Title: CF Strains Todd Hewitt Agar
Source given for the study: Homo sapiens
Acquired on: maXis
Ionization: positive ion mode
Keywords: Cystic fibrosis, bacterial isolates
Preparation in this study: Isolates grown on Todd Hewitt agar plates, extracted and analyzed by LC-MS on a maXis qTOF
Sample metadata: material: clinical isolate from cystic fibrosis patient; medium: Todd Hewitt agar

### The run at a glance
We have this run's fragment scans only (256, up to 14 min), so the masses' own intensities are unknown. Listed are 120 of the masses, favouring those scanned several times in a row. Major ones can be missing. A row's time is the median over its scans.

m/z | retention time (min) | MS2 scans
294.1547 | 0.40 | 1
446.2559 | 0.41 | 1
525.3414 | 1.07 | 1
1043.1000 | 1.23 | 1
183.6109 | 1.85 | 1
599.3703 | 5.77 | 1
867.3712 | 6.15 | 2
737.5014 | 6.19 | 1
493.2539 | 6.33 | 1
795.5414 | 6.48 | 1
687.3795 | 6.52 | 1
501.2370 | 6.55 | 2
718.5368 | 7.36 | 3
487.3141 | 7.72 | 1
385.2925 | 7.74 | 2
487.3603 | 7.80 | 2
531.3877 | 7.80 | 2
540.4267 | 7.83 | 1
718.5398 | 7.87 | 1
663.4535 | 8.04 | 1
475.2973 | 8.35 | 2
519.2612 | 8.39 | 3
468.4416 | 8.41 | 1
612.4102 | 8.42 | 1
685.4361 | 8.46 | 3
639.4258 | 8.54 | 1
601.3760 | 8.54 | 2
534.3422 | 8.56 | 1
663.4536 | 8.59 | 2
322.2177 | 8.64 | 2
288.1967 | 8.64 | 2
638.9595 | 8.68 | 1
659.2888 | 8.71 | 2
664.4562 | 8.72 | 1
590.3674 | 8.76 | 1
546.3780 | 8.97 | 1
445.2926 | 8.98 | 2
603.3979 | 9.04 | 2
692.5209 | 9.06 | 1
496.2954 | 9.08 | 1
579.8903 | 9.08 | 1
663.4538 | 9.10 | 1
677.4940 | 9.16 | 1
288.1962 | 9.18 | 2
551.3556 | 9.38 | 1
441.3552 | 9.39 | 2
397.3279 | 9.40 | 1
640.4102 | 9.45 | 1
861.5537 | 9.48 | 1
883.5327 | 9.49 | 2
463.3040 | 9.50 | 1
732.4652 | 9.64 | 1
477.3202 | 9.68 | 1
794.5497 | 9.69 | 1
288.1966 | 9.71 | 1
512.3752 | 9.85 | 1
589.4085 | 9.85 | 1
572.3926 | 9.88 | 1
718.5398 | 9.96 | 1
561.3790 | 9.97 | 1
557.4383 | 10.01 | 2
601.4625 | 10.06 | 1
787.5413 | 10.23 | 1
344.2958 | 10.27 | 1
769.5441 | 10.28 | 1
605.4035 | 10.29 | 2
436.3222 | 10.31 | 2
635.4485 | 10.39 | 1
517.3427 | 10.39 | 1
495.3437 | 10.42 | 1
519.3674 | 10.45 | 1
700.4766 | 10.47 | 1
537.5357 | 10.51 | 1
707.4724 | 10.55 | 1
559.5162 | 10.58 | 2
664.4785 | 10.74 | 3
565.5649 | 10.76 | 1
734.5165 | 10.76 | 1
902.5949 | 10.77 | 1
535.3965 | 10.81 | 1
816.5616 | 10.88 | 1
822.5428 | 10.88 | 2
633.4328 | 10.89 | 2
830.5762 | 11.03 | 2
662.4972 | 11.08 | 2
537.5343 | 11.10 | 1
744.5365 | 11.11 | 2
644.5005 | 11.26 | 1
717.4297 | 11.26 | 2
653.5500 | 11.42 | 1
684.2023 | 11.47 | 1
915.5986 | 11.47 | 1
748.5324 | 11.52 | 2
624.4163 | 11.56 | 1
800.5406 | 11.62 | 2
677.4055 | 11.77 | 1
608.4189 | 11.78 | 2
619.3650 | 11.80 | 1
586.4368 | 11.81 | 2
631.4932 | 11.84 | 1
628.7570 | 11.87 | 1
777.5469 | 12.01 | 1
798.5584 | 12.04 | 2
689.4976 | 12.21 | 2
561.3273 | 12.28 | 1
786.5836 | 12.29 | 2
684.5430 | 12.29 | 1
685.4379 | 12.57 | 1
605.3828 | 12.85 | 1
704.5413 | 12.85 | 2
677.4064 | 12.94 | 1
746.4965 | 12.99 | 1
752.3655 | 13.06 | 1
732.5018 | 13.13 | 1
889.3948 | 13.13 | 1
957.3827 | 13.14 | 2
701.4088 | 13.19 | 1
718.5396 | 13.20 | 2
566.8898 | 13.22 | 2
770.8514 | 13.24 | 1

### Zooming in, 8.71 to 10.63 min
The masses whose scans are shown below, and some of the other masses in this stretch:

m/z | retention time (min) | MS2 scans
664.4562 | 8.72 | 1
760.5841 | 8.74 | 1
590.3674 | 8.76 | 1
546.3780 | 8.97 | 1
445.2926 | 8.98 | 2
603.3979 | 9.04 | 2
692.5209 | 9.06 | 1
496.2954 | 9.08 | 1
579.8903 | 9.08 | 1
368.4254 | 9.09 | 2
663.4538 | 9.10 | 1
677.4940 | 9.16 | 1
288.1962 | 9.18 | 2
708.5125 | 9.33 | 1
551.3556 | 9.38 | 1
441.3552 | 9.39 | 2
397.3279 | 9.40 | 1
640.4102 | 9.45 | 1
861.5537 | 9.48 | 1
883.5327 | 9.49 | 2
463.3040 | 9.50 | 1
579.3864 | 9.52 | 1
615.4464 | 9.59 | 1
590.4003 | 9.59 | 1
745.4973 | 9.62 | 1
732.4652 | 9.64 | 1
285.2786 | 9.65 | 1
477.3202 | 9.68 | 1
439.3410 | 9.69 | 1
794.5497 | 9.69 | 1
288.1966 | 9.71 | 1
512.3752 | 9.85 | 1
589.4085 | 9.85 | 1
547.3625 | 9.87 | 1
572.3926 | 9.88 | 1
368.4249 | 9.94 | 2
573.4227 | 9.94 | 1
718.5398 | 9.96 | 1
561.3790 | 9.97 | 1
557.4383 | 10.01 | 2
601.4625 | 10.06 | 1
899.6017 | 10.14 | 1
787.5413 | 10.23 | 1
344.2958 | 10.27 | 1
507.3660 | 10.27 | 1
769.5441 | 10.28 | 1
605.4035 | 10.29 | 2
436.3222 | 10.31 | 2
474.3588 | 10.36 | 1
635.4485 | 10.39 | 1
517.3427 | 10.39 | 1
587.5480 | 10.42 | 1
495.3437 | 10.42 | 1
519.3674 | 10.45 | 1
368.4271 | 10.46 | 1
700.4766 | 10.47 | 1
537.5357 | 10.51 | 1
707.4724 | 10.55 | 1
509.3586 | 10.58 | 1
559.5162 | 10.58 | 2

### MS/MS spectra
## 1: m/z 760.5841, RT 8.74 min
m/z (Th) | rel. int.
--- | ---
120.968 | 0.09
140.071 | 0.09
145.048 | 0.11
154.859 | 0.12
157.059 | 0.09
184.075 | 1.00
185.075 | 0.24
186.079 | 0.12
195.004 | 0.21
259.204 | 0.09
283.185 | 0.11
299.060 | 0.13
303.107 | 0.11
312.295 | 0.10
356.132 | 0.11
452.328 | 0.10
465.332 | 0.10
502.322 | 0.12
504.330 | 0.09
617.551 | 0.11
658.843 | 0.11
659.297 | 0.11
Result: Fragment formulas: 195.004 C5H8O6P+, 184.075 C12H10NO+. Probably PC 34:1, C42H82NO8P, as [M+H]+.

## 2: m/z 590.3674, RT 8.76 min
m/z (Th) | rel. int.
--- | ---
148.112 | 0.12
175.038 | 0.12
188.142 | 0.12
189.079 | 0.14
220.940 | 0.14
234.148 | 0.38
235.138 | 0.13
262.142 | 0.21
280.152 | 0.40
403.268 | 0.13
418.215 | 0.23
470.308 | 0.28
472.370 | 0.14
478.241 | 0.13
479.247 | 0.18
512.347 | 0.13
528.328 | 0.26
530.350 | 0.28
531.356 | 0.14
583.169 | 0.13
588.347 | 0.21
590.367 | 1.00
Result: Low-mass fragments fit 148.112 C10H14N+. No confident formula. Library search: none.

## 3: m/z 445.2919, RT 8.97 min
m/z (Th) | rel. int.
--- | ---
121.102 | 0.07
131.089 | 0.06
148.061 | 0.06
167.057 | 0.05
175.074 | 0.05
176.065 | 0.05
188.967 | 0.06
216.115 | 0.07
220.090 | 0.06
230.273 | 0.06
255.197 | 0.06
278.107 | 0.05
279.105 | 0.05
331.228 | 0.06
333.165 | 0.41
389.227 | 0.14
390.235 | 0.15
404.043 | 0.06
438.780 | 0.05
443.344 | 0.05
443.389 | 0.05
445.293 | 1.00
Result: Precursor loses C4H8 to 389.227. Best ion formula, uncertain: C25H42NaO5+. This ion alone may not settle the call.

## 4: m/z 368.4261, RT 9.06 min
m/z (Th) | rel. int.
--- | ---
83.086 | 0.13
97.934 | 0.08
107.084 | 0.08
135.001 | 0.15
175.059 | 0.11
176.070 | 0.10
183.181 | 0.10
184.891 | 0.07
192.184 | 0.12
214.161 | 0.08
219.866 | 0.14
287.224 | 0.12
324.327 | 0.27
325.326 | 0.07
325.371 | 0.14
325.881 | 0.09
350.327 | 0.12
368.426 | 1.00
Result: Best ion formula, uncertain: C25H54N+. A better scan would help confirm this.

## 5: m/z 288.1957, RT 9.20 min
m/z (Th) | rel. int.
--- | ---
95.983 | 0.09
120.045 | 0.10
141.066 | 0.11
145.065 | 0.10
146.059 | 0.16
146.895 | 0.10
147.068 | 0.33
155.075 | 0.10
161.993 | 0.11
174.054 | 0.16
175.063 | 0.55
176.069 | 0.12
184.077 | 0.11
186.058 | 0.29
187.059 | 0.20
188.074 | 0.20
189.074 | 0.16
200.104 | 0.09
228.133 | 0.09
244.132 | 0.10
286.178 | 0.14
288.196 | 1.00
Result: Assigned ions: 174.054 C10H8NO2+, 146.059 C9H8NO+, 145.065 C10H9O+, 120.045 C7H6NO+. Ion formula C18H26NO2+; adduct and structure open.

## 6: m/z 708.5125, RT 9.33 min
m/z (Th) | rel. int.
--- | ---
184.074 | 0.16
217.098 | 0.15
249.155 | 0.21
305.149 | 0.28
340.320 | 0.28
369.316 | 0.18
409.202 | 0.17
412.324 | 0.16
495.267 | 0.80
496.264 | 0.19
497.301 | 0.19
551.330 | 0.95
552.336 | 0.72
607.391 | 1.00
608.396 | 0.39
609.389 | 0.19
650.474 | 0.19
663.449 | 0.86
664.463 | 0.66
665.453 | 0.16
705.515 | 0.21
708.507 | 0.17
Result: Precursor loses C2H7N to 663.449. No confident formula. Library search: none.

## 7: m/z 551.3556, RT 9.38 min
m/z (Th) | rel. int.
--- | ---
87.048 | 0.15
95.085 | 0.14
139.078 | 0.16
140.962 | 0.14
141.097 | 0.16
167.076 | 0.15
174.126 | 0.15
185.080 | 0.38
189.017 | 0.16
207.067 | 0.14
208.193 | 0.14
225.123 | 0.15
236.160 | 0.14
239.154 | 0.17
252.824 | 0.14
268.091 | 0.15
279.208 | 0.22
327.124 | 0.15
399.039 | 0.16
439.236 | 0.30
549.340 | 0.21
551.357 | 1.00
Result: Best ion formula, uncertain: C29H52NaO8+. A better scan would help confirm this.

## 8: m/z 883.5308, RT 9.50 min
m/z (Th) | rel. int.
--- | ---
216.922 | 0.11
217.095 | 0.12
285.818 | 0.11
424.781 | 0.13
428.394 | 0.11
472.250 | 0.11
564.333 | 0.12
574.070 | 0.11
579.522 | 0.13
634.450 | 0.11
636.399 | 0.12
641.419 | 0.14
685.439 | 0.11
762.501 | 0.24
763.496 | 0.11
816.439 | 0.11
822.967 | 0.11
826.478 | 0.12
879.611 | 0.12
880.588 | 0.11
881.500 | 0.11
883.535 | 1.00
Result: Best ion formula, uncertain: C45H81NaO13P+. This ion alone may not settle the call.

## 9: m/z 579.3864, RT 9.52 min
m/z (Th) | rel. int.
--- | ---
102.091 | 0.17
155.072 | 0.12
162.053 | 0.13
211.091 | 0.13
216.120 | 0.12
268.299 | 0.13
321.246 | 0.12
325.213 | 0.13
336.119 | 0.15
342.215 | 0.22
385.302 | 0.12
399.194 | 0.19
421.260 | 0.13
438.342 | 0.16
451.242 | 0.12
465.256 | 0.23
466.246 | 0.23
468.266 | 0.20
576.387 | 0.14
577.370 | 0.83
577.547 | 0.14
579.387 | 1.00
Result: No confident formula. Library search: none.

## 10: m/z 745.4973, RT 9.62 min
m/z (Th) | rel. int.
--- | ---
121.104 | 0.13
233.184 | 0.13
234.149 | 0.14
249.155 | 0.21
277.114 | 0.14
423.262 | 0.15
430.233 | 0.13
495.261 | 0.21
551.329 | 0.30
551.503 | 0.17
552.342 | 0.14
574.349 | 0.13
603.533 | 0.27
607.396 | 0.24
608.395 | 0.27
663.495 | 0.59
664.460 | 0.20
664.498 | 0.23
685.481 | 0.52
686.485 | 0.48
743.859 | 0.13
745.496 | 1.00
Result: Best ion formula, uncertain: C38H75NaO10P+.

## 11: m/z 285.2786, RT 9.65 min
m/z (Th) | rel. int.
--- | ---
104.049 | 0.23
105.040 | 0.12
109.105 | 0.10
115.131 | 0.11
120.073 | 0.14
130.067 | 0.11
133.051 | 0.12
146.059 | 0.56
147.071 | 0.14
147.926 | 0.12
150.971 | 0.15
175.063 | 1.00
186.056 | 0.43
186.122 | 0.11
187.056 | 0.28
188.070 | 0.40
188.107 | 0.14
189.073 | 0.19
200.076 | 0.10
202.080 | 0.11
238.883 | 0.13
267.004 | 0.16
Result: Best ion formula, uncertain: C18H37O2+. Some main peaks are unassigned, so the spectrum may be mixed.

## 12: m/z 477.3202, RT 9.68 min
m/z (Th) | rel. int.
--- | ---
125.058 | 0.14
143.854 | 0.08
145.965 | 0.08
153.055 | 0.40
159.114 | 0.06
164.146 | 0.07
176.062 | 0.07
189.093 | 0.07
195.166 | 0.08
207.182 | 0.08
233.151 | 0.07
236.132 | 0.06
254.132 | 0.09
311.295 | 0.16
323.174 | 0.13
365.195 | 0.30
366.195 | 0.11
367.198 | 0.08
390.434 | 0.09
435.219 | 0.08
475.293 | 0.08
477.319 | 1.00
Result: Best ion formula, uncertain: C28H45O6+.

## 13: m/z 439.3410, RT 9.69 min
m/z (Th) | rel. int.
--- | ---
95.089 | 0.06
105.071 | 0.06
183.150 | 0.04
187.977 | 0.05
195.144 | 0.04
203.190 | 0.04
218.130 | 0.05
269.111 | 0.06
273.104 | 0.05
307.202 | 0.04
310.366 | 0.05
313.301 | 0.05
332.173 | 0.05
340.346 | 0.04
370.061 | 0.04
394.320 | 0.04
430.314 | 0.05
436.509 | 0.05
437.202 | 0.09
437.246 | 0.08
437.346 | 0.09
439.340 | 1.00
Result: Best ion formula, uncertain: C24H48NaO5+. This ion alone may not settle the call.

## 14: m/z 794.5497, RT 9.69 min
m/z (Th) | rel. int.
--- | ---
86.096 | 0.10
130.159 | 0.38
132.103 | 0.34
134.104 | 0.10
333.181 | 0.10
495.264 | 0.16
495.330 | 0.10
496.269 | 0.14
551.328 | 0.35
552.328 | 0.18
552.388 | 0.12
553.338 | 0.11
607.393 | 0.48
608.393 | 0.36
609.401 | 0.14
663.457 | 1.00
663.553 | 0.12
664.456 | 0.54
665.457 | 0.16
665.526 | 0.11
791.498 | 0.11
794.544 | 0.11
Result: Low-mass fragments fit 130.159 C8H20N+, 86.096 C5H12N+. No confident formula. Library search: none.

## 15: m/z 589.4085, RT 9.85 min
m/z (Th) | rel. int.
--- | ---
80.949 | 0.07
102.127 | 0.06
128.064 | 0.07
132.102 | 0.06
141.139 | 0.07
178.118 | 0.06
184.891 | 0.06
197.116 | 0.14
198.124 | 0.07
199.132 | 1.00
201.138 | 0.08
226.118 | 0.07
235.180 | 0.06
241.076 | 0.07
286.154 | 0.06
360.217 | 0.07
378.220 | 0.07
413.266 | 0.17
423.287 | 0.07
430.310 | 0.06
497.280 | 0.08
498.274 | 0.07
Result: Low-mass fragments fit 141.139 C8H17N2+, 102.127 C6H16N+. No confident formula. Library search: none.

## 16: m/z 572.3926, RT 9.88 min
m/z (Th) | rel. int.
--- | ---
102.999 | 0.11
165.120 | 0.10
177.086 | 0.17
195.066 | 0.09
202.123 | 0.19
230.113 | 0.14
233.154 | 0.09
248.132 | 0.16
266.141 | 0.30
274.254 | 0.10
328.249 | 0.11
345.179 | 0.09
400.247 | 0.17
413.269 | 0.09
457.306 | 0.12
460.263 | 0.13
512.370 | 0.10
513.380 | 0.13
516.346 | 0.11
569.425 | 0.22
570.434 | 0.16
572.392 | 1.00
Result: Precursor loses C2H4O2 to 512.370. No confident formula. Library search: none.

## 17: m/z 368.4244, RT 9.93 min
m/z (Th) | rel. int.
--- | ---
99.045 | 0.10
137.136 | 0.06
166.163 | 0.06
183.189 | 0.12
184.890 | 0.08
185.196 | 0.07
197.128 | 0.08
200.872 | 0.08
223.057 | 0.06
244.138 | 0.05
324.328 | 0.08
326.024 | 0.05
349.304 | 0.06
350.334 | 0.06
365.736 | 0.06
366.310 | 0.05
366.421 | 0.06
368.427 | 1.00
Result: Best ion formula, uncertain: C25H54N+. A better scan would help confirm this.

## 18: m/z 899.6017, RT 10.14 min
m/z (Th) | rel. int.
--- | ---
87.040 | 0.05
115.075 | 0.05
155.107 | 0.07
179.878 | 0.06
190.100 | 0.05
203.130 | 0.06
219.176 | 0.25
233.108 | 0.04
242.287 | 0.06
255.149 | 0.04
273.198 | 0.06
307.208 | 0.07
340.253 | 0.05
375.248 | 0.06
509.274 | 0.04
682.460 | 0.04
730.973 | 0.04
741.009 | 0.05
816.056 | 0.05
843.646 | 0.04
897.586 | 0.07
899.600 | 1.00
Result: Best ion formula, uncertain: C56H83O9+. This ion alone may not settle the call.

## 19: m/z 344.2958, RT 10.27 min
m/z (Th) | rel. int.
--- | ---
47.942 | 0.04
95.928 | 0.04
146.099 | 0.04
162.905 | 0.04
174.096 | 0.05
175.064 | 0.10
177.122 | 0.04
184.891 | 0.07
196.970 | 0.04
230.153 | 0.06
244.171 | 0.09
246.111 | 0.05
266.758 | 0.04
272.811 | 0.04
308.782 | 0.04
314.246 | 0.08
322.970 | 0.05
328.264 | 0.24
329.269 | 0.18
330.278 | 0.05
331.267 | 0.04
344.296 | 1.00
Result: Best ion formula, uncertain: C23H38NO+. A better scan would help confirm this.

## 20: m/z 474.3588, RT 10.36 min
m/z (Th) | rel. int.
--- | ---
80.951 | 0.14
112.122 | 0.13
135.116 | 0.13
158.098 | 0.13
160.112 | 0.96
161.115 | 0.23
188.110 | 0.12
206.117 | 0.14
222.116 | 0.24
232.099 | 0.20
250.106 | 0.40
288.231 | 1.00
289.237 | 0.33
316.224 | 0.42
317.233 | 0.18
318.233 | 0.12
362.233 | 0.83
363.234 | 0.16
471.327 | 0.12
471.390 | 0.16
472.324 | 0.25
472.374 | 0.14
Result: Fragment formulas: 362.233 C21H32NO4+, 316.224 C20H30NO2+, 288.231 C19H30NO+, 160.112 C11H14N+. Best ion formula, uncertain: C29H48NO4+.

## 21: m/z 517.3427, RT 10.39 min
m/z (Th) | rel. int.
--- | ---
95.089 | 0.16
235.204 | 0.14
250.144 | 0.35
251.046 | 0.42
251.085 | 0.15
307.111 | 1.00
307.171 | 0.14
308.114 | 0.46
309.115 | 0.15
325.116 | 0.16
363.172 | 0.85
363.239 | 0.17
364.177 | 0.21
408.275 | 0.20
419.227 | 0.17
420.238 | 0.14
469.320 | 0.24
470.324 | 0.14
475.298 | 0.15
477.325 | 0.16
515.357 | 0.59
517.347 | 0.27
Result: Ion formula C31H50O4P+; adduct and structure open. A better scan would help confirm this.

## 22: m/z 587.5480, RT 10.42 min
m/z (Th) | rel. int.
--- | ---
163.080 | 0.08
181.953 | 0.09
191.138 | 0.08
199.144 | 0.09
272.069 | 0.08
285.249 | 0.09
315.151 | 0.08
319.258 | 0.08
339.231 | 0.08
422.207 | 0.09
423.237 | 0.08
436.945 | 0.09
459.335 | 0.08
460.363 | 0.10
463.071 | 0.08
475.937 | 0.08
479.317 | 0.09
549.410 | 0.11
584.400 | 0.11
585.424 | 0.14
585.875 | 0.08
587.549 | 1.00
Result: Best ion formula, uncertain: C36H72N2NaO2+. This ion alone may not settle the call.

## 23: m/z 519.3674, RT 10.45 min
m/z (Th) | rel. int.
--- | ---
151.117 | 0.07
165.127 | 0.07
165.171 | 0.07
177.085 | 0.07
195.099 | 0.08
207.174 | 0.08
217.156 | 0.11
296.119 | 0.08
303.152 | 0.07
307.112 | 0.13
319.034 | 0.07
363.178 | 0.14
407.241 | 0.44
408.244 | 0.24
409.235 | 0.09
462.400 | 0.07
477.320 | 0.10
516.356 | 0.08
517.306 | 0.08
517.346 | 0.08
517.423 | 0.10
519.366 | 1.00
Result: Precursor loses C3H6 to 477.320. No confident formula. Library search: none.

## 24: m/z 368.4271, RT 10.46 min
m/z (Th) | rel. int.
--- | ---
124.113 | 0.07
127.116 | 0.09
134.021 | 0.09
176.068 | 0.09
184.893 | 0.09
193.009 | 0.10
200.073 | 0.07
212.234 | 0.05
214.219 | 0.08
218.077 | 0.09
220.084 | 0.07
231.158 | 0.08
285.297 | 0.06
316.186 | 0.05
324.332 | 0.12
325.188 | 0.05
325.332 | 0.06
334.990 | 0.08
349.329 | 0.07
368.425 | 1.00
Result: Best ion formula, uncertain: C25H54N+. A better scan would help confirm this.

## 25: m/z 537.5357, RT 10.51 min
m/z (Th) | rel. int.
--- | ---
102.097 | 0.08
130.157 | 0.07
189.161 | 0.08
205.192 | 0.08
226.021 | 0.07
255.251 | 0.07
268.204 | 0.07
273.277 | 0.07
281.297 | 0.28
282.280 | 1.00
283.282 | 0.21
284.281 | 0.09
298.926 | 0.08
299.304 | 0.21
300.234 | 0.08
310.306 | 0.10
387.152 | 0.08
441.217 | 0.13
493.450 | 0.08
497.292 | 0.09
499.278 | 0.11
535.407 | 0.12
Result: Best ion formula, uncertain: C34H69N2O2+.
Ranked candidates for C34H68N2O2 [M+H]+: N-[2-(hexadecanoylamino)ethyl]hexadecanamide, CCCCCCCCCCCCCCCC(=O)NCCNC(=O)CCCCCCCCCCCCCCC, p=0.29; other, p=0.71

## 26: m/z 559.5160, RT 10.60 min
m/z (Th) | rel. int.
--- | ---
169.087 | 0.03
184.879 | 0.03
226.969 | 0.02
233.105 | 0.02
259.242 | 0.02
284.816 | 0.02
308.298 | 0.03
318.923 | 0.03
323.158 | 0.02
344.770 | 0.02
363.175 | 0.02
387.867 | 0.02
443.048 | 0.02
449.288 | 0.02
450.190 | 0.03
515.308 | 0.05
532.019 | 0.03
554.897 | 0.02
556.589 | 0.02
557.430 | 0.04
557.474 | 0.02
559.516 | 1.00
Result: Best ion formula, uncertain: C34H68N2NaO2+. This ion alone may not settle the call.

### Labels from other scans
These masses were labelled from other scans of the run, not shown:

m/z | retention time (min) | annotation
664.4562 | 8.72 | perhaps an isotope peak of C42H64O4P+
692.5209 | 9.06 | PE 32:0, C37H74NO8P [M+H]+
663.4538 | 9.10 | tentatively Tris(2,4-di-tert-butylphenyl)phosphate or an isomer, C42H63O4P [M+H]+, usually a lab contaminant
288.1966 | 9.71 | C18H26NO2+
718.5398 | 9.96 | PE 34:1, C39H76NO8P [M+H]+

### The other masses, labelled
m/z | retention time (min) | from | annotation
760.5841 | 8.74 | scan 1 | likely PC 34:1, C42H82NO8P [M+H]+
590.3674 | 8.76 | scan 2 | unlabelled
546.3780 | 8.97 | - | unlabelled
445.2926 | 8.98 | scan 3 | tentatively C25H42NaO5+
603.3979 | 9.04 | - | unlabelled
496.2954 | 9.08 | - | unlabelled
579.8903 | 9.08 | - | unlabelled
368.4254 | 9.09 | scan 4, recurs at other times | tentatively C25H54N+ (perhaps background, or a peak's tail)
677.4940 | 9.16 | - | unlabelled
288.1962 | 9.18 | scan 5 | probably C18H26NO2+
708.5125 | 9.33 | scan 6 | unlabelled
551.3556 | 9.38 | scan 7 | tentatively C29H52NaO8+
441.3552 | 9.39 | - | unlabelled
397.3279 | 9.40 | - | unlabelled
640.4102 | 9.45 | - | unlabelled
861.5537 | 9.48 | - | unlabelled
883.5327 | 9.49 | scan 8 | tentatively C45H81NaO13P+
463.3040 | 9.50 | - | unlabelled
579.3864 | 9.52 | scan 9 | unlabelled
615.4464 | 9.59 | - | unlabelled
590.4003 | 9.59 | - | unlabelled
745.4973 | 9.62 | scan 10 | tentatively C38H75NaO10P+
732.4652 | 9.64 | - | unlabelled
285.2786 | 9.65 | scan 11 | tentatively C18H37O2+ (the spectrum may be mixed)
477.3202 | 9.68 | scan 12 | tentatively C28H45O6+
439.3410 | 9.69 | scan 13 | tentatively C24H48NaO5+
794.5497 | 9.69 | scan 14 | unlabelled
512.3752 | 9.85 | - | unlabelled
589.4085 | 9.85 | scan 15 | unlabelled
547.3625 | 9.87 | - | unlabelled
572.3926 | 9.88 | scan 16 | unlabelled
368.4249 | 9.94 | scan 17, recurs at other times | tentatively C25H54N+ (perhaps background, or a peak's tail)
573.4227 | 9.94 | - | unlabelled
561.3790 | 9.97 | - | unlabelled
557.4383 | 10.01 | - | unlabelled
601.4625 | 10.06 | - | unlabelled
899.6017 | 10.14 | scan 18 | tentatively C56H83O9+
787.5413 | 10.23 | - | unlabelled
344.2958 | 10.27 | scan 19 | tentatively C23H38NO+
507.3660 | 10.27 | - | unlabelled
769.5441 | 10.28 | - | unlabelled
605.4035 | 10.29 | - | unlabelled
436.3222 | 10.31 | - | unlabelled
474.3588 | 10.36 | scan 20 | tentatively C29H48NO4+
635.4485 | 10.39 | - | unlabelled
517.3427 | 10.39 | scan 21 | probably C31H50O4P+
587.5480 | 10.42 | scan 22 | tentatively C36H72N2NaO2+
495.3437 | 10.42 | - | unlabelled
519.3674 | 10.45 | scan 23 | unlabelled
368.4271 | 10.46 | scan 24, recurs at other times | tentatively C25H54N+ (perhaps background, or a peak's tail)
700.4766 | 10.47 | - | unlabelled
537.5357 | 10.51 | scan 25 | tentatively C34H69N2O2+
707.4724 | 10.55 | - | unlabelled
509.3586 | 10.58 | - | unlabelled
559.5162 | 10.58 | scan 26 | tentatively C34H68N2NaO2+